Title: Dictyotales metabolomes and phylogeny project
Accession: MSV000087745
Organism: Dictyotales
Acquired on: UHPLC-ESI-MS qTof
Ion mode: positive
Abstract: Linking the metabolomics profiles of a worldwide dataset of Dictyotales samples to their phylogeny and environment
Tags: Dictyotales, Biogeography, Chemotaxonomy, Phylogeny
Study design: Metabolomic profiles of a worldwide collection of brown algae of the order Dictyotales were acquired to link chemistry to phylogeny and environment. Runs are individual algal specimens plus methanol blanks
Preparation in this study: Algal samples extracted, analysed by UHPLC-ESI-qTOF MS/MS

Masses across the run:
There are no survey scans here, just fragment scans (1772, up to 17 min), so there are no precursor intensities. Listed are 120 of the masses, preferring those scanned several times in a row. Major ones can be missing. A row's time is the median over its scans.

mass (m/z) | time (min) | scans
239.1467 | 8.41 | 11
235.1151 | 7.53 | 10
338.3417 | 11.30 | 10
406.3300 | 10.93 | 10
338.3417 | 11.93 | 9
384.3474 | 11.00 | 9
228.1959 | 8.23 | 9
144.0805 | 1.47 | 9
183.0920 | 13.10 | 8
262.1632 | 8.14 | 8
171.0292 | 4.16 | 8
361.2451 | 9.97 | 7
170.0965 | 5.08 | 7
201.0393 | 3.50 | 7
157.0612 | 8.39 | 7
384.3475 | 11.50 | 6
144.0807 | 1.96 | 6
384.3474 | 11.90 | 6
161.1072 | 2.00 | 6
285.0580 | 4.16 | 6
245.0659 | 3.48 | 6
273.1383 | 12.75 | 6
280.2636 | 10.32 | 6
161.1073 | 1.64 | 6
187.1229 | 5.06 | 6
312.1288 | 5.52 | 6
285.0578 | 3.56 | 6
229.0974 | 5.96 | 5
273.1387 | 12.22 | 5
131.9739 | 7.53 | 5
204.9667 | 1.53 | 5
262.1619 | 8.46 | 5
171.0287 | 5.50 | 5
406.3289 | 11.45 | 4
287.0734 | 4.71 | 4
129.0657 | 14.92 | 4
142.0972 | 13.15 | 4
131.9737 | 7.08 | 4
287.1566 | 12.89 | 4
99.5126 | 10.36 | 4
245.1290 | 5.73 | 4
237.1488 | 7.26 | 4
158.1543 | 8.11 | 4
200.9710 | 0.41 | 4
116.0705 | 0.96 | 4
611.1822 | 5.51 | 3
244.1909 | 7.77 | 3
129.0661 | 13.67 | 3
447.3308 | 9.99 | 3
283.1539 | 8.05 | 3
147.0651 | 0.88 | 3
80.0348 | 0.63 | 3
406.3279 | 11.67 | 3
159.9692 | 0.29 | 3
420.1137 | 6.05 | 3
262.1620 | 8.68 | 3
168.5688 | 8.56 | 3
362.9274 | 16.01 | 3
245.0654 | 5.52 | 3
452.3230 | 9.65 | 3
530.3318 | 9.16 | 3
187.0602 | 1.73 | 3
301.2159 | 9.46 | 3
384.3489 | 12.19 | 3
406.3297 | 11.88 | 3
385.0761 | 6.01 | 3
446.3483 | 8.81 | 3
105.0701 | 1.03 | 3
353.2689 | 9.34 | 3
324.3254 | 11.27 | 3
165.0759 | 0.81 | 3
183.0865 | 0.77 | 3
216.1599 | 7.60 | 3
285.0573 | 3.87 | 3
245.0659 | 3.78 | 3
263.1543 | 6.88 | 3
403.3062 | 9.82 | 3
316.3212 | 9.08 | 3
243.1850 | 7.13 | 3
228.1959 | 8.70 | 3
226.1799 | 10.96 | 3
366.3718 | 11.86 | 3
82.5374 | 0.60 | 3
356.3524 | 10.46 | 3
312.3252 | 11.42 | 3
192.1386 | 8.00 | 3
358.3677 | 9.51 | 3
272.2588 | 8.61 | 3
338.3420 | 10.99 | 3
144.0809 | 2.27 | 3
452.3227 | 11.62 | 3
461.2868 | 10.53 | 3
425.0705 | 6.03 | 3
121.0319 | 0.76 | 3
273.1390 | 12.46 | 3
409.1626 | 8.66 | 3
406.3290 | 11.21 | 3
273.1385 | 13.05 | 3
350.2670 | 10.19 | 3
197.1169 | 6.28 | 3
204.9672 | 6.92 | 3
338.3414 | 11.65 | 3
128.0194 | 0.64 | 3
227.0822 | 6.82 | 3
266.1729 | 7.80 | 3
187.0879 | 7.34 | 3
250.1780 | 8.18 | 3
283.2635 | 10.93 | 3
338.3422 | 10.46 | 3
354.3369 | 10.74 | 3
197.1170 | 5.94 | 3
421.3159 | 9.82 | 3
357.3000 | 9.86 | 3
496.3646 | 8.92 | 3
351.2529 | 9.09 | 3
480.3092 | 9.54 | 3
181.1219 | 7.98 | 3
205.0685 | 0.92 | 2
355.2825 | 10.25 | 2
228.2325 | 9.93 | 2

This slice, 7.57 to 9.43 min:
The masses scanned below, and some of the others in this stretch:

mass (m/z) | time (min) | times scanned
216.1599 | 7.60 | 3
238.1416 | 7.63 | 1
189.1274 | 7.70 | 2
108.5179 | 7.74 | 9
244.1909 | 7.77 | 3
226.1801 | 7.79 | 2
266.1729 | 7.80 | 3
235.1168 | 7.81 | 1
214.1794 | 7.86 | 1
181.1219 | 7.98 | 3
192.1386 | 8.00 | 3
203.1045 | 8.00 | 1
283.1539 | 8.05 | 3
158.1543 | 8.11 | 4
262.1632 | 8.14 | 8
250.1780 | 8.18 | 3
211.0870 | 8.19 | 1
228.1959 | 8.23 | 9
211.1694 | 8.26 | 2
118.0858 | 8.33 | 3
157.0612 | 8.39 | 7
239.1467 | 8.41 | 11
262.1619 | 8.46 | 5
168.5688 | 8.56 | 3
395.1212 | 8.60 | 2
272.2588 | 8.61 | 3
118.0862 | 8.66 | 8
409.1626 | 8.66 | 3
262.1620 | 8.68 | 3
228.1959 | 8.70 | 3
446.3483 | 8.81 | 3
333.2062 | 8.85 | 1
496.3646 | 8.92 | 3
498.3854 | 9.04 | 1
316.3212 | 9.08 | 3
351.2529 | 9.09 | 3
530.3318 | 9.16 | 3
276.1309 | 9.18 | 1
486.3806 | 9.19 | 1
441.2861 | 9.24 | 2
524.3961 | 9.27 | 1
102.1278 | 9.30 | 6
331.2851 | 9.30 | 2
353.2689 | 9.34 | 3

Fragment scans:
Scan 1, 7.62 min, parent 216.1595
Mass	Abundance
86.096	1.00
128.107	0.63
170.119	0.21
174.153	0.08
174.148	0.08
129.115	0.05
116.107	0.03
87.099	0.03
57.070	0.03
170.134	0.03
[M+H]+ of C11H21NO3; best candidate, uncertain: Ethyl 3-(N-butylacetamido)propionate, CCCCN(CCC(=O)OCC)C(C)=O. Confidence 0.56. Likely class: Carboxylic acids and derivatives. This scan alone may not settle the call.
Possible structures for C11H21NO3 [M+H]+ (probability):
Ethyl 3-(N-butylacetamido)propionate, CCCCN(CCC(=O)OCC)C(C)=O (0.56)
other (0.44)
Annotated peaks:
m/z 86.096 C5H12N+
m/z 128.107 C7H14NO+

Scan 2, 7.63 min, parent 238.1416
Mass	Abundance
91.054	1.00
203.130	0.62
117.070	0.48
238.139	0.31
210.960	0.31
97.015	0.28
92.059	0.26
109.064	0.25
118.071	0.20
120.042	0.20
Comes out with scan 1, and the two masses fit one molecule, C11H21NO3, as [M+H]+ there and [M+Na]+ here. That would make the ion C11H21NNaO3+.

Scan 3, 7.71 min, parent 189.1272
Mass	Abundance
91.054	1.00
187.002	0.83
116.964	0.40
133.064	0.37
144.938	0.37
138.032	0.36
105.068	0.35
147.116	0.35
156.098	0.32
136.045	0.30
Tentative composition C13H17O+. Some main peaks are unassigned, so the spectrum may be mixed.

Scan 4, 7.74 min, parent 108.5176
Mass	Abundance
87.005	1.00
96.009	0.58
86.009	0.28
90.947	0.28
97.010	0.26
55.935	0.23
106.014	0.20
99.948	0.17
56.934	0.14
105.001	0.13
Formula: undetermined. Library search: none.

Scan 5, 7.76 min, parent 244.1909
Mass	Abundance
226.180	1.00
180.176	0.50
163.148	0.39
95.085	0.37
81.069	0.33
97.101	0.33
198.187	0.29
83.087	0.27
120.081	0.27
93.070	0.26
Ion C13H26NO3+, likely [M+H]+ of C13H25NO3; structure open. Confidence 0.94. Likely class: Fatty Acyls.
Possible structures for C13H25NO3 [M+H]+ (probability):
13-amino-13-oxotridecanoic acid, NC(=O)CCCCCCCCCCCC(=O)O (in silico) (0.21)
other (0.79)
Annotated peaks:
m/z 81.069 C6H9+
m/z 93.070 C7H9+
m/z 95.085 C7H11+
m/z 97.101 C7H13+
m/z 120.081 C8H10N+
m/z 163.148 C12H19+
m/z 180.176 C12H22N+
m/z 226.180 C13H24NO2+

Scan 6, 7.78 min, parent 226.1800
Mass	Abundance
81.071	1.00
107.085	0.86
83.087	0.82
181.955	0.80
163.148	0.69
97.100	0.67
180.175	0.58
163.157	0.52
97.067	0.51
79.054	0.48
Appears at about the same time as scan 5, and the two masses fit one molecule, C13H25NO3, as [M+H]+ there and [M+H-H2O]+ here. So this ion is probably C13H24NO2+.

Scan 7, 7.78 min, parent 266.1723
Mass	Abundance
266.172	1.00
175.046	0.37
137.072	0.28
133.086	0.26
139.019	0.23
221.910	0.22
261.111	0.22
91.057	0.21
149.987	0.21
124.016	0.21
Appears at about the same time as scan 5, and together they fit one molecule, C13H25NO3, as [M+H]+ there and [M+Na]+ here. So this ion is probably C13H25NNaO3+.

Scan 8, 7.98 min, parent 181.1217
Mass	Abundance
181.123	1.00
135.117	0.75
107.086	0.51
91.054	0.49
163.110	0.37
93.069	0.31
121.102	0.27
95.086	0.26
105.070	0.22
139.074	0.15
Ion C11H17O2+, likely [M+H]+ of C11H16O2; structure open. Confidence 0.97.
Possible structures for C11H16O2 [M+H]+ (probability):
Dihydroactinidiolide, CC1(C)CCCC2(C)OC(=O)C=C12 (0.14)
other (0.86)
Annotated peaks:
m/z 91.054 C7H7+
m/z 93.069 C7H9+
m/z 95.086 C7H11+
m/z 105.070 C8H9+
m/z 107.086 C8H11+
m/z 121.102 C9H13+
m/z 135.117 C10H15+
m/z 181.123 precursor

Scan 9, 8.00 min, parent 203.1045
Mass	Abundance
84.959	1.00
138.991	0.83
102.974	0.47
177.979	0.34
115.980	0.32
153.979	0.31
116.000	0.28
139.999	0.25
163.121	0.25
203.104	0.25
Appears at about the same time as scan 8, and the two masses fit one molecule, C11H16O2, as [M+H]+ there and [M+Na]+ here. So this ion is probably C11H16NaO2+.

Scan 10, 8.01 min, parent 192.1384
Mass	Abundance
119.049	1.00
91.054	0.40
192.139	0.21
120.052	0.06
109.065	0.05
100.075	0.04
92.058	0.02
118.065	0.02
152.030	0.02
Ion formula C12H18NO+; adduct and structure open. Confidence 1.00. Likely class: Benzene and substituted derivatives.
Annotated peaks:
m/z 91.054 C7H7+
m/z 100.075 C5H10NO+
m/z 109.065 C7H9O+
m/z 119.049 C8H7O+
m/z 192.139 precursor

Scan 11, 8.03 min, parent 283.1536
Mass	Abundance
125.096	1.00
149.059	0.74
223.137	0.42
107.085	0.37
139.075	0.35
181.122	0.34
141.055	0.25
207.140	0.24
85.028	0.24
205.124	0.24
Ion C15H23O5+, likely [M+H]+ of C15H22O5; structure open. Confidence 0.76.
Annotated peaks:
m/z 85.028 C4H5O2+
m/z 107.085 C8H11+
m/z 125.096 C8H13O+
m/z 139.075 C8H11O2+
m/z 141.055 C7H9O3+
m/z 149.059 C9H9O2+
m/z 181.122 C11H17O2+

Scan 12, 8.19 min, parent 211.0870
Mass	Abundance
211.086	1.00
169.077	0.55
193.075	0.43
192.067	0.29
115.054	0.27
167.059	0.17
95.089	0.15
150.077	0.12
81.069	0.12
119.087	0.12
Ion C13H11N2O+, likely [M+H]+ of C13H10N2O; structure open.

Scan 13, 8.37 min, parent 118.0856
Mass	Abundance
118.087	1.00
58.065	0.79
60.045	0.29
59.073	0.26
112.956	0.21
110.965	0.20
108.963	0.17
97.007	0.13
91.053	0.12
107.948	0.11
Ion formula C5H12NO2+; adduct and structure open. Confidence 0.98. Likely class: Carboxylic acids and derivatives.
Annotated peaks:
m/z 58.065 C3H8N+
m/z 60.045 C2H6NO+
m/z 118.087 precursor

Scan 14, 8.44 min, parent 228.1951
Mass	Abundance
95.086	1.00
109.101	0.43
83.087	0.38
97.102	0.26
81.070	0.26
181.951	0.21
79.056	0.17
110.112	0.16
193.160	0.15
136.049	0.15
Ion formula C13H26NO2+; adduct and structure open. Confidence 0.99.
Annotated peaks:
m/z 81.070 C6H9+
m/z 95.086 C7H11+
m/z 109.101 C8H13+
m/z 193.160 C13H21O+

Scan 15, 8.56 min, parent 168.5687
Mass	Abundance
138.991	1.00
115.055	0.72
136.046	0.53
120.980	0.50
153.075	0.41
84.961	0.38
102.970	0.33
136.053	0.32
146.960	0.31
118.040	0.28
Formula: undetermined. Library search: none.

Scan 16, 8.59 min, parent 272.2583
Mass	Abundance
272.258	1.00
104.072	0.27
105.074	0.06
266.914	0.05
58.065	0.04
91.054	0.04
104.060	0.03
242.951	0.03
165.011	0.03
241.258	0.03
Ion formula C16H34NO2+; adduct and structure open. Confidence 0.99. Likely class: Carboxylic acids and derivatives.
Possible structures (probability):
2-(Dodecyldimethylammonio)acetate, CCCCCCCCCCCC[N+](C)(C)CC(=O)[O-] as [M+H]+ (0.47)
Dodecyl methacrylate, C=C(C)C(=O)OCCCCCCCCCCCC as [M+NH4]+ (0.06)
other (0.47)
Annotated peaks:
m/z 58.065 C3H8N+
m/z 91.054 C7H7+
m/z 104.072 C4H10NO2+
m/z 272.258 precursor

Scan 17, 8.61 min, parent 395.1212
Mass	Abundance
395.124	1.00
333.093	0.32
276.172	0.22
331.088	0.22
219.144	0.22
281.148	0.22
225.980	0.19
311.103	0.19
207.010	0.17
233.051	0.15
Formula: undetermined. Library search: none.

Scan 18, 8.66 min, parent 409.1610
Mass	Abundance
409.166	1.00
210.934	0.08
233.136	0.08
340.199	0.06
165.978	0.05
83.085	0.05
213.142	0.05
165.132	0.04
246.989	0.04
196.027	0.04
Low-mass fragments fit 83.085 C6H11+. Formula: undetermined. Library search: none.

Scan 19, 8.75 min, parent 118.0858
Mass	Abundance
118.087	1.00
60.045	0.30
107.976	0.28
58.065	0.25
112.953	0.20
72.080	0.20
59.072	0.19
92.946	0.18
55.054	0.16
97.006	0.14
Ion formula C5H12NO2+; adduct and structure open.

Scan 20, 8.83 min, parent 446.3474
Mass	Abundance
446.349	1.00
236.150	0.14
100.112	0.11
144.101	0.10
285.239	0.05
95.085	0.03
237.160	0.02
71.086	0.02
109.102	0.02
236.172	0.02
Level 3: LDGTS 14:0 | C24H47NO6 | [M+H]+. Branching and the place of the chain on the backbone are not determined.
Annotated peaks:
m/z 71.086 C5H11+
m/z 95.085 C7H11+
m/z 100.112 C6H14N+
m/z 236.150 C10H22NO5+
m/z 446.349 precursor

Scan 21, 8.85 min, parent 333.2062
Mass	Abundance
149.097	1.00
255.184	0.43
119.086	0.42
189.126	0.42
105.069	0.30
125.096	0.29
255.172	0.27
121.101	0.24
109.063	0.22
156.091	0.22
Tentative composition C20H29O4+. Some main peaks are unassigned, so the spectrum may be mixed.

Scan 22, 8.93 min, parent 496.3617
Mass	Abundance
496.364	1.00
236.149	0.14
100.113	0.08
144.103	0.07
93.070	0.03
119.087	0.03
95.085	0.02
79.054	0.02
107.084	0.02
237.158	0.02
lyso-DGTS or lyso-DGTA betaine lipid; LDGTS 18:3; C28H49NO6; [M+H]+.
Annotated peaks:
m/z 79.054 C6H7+
m/z 93.070 C7H9+
m/z 95.085 C7H11+
m/z 100.113 C6H14N+
m/z 144.103 C7H14NO2+
m/z 236.149 C10H22NO5+
m/z 496.364 precursor

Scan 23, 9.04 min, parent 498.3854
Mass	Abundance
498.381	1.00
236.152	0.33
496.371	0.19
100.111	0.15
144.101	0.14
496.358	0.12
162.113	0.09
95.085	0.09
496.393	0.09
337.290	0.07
Low-mass fragments fit 95.085 C7H11+. Formula: undetermined. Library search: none.

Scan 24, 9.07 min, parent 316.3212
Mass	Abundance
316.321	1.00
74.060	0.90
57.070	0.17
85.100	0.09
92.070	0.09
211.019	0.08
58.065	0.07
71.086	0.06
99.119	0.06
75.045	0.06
Tentative composition C19H42NO2+. This scan alone may not settle the call. Confidence 0.82.
Possible structures (probability):
1-O-hexadecyl-2-amino-glycerol, CCCCCCCCCCCCCCCCOCC(N)CO as [M+H]+ (0.11)
FA 19:0, CCCCCCCCCCCCCCCCCCC(=O)O as [M+NH4]+ (0.03)
other (0.86)
Annotated peaks:
m/z 57.070 C4H9+
m/z 58.065 C3H8N+
m/z 71.086 C5H11+
m/z 74.060 C3H8NO+
m/z 75.045 C3H7O2+
m/z 316.321 precursor

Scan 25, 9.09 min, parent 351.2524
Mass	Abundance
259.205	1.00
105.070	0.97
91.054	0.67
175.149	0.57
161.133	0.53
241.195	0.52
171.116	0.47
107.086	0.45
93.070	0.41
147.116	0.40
Ion formula C21H35O4+; adduct and structure open. Confidence 1.00.
Annotated peaks:
m/z 91.054 C7H7+
m/z 93.070 C7H9+
m/z 105.070 C8H9+
m/z 107.086 C8H11+
m/z 161.133 C12H17+
m/z 171.116 C13H15+
m/z 241.195 C18H25+
m/z 259.205 C18H27O+

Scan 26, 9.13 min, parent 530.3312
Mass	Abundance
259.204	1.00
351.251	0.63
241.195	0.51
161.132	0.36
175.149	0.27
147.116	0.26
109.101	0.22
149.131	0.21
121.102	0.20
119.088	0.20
Ion C27H48NO9+, likely [M+NH4]+ of C27H44O9; structure open. Confidence 0.94.
Annotated peaks:
m/z 109.101 C8H13+
m/z 121.102 C9H13+
m/z 161.132 C12H17+
m/z 241.195 C18H25+
m/z 259.204 C18H27O+
m/z 351.251 C21H35O4+

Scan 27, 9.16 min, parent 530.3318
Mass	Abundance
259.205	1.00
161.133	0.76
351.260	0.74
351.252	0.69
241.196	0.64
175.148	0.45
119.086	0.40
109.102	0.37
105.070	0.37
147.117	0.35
Ion formula C27H48NO9+; adduct and structure open. Confidence 0.97.
Annotated peaks:
m/z 105.070 C8H9+
m/z 109.102 C8H13+
m/z 119.086 C9H11+
m/z 147.117 C11H15+
m/z 161.133 C12H17+
m/z 175.148 C13H19+
m/z 241.196 C18H25+
m/z 259.205 C18H27O+
m/z 351.252 C21H35O4+

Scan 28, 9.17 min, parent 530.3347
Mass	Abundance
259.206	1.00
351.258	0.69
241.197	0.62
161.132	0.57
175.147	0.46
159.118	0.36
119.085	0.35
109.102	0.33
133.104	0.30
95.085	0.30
Ion C27H48NO9+, likely [M+NH4]+ of C27H44O9; structure open. Confidence 0.94.
Annotated peaks:
m/z 95.085 C7H11+
m/z 119.085 C9H11+
m/z 161.132 C12H17+
m/z 175.147 C13H19+
m/z 241.197 C18H25+
m/z 259.206 C18H27O+

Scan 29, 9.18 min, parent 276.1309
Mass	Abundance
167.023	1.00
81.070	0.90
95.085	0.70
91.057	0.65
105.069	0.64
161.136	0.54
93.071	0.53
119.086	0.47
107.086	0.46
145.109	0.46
Low-mass fragments fit 119.086 C9H11+, 107.086 C8H11+, 95.085 C7H11+, 93.071 C7H9+, 81.070 C6H9+. Formula: undetermined. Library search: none.

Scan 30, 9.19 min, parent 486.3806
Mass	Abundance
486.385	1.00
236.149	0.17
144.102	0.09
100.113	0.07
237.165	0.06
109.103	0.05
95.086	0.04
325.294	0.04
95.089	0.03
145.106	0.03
Fragments are those of a lyso-DGTS or lyso-DGTA betaine lipid. Mass fits LDGTS 17:1, C27H51NO6, as [M+H]+. Double-bond position and branching are not determined.
Annotated peaks:
m/z 95.086 C7H11+
m/z 100.113 C6H14N+
m/z 144.102 C7H14NO2+
m/z 236.149 C10H22NO5+

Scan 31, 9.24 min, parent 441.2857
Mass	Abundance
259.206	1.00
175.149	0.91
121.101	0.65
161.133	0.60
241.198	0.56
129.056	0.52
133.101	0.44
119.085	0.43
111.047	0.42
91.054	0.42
A weak lead: FA 18:4 ester of mannitol, C24H40O7, [M+H]+. Confidence 0.62.
Annotated peaks:
m/z 91.054 C7H7+
m/z 119.085 C9H11+
m/z 121.101 C9H13+
m/z 133.101 C10H13+
m/z 161.133 C12H17+
m/z 259.206 C18H27O+

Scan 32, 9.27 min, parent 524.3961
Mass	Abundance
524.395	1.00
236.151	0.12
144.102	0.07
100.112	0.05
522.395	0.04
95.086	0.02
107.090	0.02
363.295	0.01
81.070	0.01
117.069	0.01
Level 3: LDGTS 20:3 | C30H53NO6 | [M+H]+.
Annotated peaks:
m/z 81.070 C6H9+
m/z 95.086 C7H11+
m/z 100.112 C6H14N+
m/z 144.102 C7H14NO2+
m/z 524.395 precursor

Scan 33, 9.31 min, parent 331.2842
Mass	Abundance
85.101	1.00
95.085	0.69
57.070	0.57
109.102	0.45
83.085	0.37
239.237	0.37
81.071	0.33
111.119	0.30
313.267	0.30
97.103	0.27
A weak lead: MG 16:0, C19H38O4, [M+H]+. Confidence 0.58.
Annotated peaks:
m/z 57.070 C4H9+
m/z 81.071 C6H9+
m/z 83.085 C6H11+
m/z 85.101 C6H13+
m/z 95.085 C7H11+
m/z 109.102 C8H13+
m/z 239.237 C16H31O+

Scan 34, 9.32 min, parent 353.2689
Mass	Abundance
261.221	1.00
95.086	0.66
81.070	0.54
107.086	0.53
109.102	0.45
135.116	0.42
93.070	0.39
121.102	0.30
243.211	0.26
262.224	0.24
Ion formula C21H37O4+; adduct and structure open. Confidence 1.00. Likely class: Fatty Acyls.
Annotated peaks:
m/z 81.070 C6H9+
m/z 93.070 C7H9+
m/z 95.086 C7H11+
m/z 107.086 C8H11+
m/z 109.102 C8H13+
m/z 121.102 C9H13+
m/z 135.116 C10H15+
m/z 243.211 C18H27+
m/z 261.221 C18H29O+

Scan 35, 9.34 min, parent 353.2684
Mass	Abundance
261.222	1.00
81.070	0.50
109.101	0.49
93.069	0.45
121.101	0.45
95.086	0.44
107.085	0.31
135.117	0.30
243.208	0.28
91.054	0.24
Ion formula C21H37O4+; adduct and structure open. Confidence 1.00. Likely class: Fatty Acyls.
Annotated peaks:
m/z 81.070 C6H9+
m/z 91.054 C7H7+
m/z 93.069 C7H9+
m/z 95.086 C7H11+
m/z 107.085 C8H11+
m/z 109.101 C8H13+
m/z 121.101 C9H13+
m/z 135.117 C10H15+
m/z 261.222 C18H29O+

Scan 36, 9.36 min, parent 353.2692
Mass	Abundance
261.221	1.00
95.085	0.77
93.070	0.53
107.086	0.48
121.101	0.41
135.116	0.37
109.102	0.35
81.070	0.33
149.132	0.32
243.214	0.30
Ion formula C21H37O4+; adduct and structure open. Confidence 1.00. Likely class: Fatty Acyls.
Annotated peaks:
m/z 81.070 C6H9+
m/z 93.070 C7H9+
m/z 95.085 C7H11+
m/z 107.086 C8H11+
m/z 109.102 C8H13+
m/z 121.101 C9H13+
m/z 135.116 C10H15+
m/z 149.132 C11H17+
m/z 261.221 C18H29O+

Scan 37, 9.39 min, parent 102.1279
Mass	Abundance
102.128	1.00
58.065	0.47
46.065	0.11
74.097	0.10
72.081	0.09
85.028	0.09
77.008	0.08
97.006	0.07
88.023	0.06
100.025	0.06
Ion C6H16N+, likely [M+H]+ of C6H15N; structure open. Confidence 0.97. Likely class: Organonitrogen compounds.
Possible structures for C6H15N [M+H]+ (probability):
Triethylamine, CCN(CC)CC (0.36)
hexylamine, CCCCCCN (0.34)
other (0.30)
Annotated peaks:
m/z 46.065 C2H8N+
m/z 58.065 C3H8N+
m/z 72.081 C4H10N+
m/z 74.097 C4H12N+
m/z 102.128 precursor

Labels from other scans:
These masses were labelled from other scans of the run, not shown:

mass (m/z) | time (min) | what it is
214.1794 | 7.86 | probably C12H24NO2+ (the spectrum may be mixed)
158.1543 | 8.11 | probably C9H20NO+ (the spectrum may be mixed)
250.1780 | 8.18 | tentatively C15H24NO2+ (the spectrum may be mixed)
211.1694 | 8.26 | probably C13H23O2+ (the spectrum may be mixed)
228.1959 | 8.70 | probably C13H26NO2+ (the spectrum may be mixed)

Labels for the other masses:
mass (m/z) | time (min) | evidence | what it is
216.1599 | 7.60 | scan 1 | tentatively Ethyl 3-(N-butylacetamido)propionate, C11H21NO3 [M+H]+
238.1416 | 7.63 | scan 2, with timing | probably [M+Na]+ of the molecule that gives 216.1599 (tentatively Ethyl 3-(N-butylacetamido)propionate)
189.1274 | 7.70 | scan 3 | tentatively C13H17O+ (the spectrum may be mixed)
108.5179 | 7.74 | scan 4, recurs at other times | no label (perhaps background, or a peak's tail)
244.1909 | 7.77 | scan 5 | probably C13H25NO3 [M+H]+
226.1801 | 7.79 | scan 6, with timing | probably [M+H-H2O]+ of the molecule that gives 244.1909 (C13H25NO3)
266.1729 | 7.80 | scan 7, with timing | probably [M+Na]+ of the molecule that gives 244.1909 (C13H25NO3)
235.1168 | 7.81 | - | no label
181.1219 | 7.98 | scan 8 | probably C11H16O2 [M+H]+
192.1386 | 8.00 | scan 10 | C12H18NO+
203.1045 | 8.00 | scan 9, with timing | probably [M+Na]+ of the molecule that gives 181.1219 (C11H16O2)
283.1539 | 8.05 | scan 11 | probably C15H22O5 [M+H]+
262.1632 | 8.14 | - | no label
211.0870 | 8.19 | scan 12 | probably C13H10N2O [M+H]+
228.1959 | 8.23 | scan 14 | C13H26NO2+
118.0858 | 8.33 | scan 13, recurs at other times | C5H12NO2+ (perhaps background, or a peak's tail)
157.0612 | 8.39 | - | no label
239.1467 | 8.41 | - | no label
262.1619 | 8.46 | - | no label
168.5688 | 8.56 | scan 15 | no label
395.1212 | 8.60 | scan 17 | no label
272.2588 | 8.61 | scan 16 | C16H34NO2+
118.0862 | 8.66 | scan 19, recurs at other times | probably C5H12NO2+ (perhaps background, or a peak's tail)
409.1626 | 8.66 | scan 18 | no label
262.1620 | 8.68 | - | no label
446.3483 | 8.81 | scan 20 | LDGTS 14:0, C24H47NO6 [M+H]+
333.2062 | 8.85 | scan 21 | tentatively C20H29O4+ (the spectrum may be mixed)
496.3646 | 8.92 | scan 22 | LDGTS 18:3, C28H49NO6 [M+H]+
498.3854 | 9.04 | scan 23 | no label
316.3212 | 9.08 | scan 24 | tentatively C19H42NO2+
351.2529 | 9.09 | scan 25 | C21H35O4+
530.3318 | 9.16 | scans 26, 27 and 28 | probably C27H44O9 [M+NH4]+
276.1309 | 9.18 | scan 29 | no label
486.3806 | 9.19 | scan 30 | LDGTS 17:1, C27H51NO6 [M+H]+
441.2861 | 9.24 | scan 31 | tentatively FA 18:4 ester of mannitol, C24H40O7 [M+H]+
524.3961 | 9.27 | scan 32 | LDGTS 20:3, C30H53NO6 [M+H]+
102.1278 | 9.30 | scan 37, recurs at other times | probably C6H15N [M+H]+ (perhaps background, or a peak's tail)
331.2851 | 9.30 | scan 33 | tentatively MG 16:0, C19H38O4 [M+H]+
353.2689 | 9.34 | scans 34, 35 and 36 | C21H37O4+

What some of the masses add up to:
- At 7.60 min, 2 masses probably come from one molecule, tentatively Ethyl 3-(N-butylacetamido)propionate (C11H21NO3): 216.1599 [M+H]+ and 238.1416 [M+Na]+.
- At 7.77 min, 3 masses probably come from one molecule, C13H25NO3: 244.1909 [M+H]+, 266.1729 [M+Na]+ and 226.1801 [M+H-H2O]+.
- At 7.98 min, 2 masses probably come from one molecule, C11H16O2: 181.1219 [M+H]+ and 203.1045 [M+Na]+.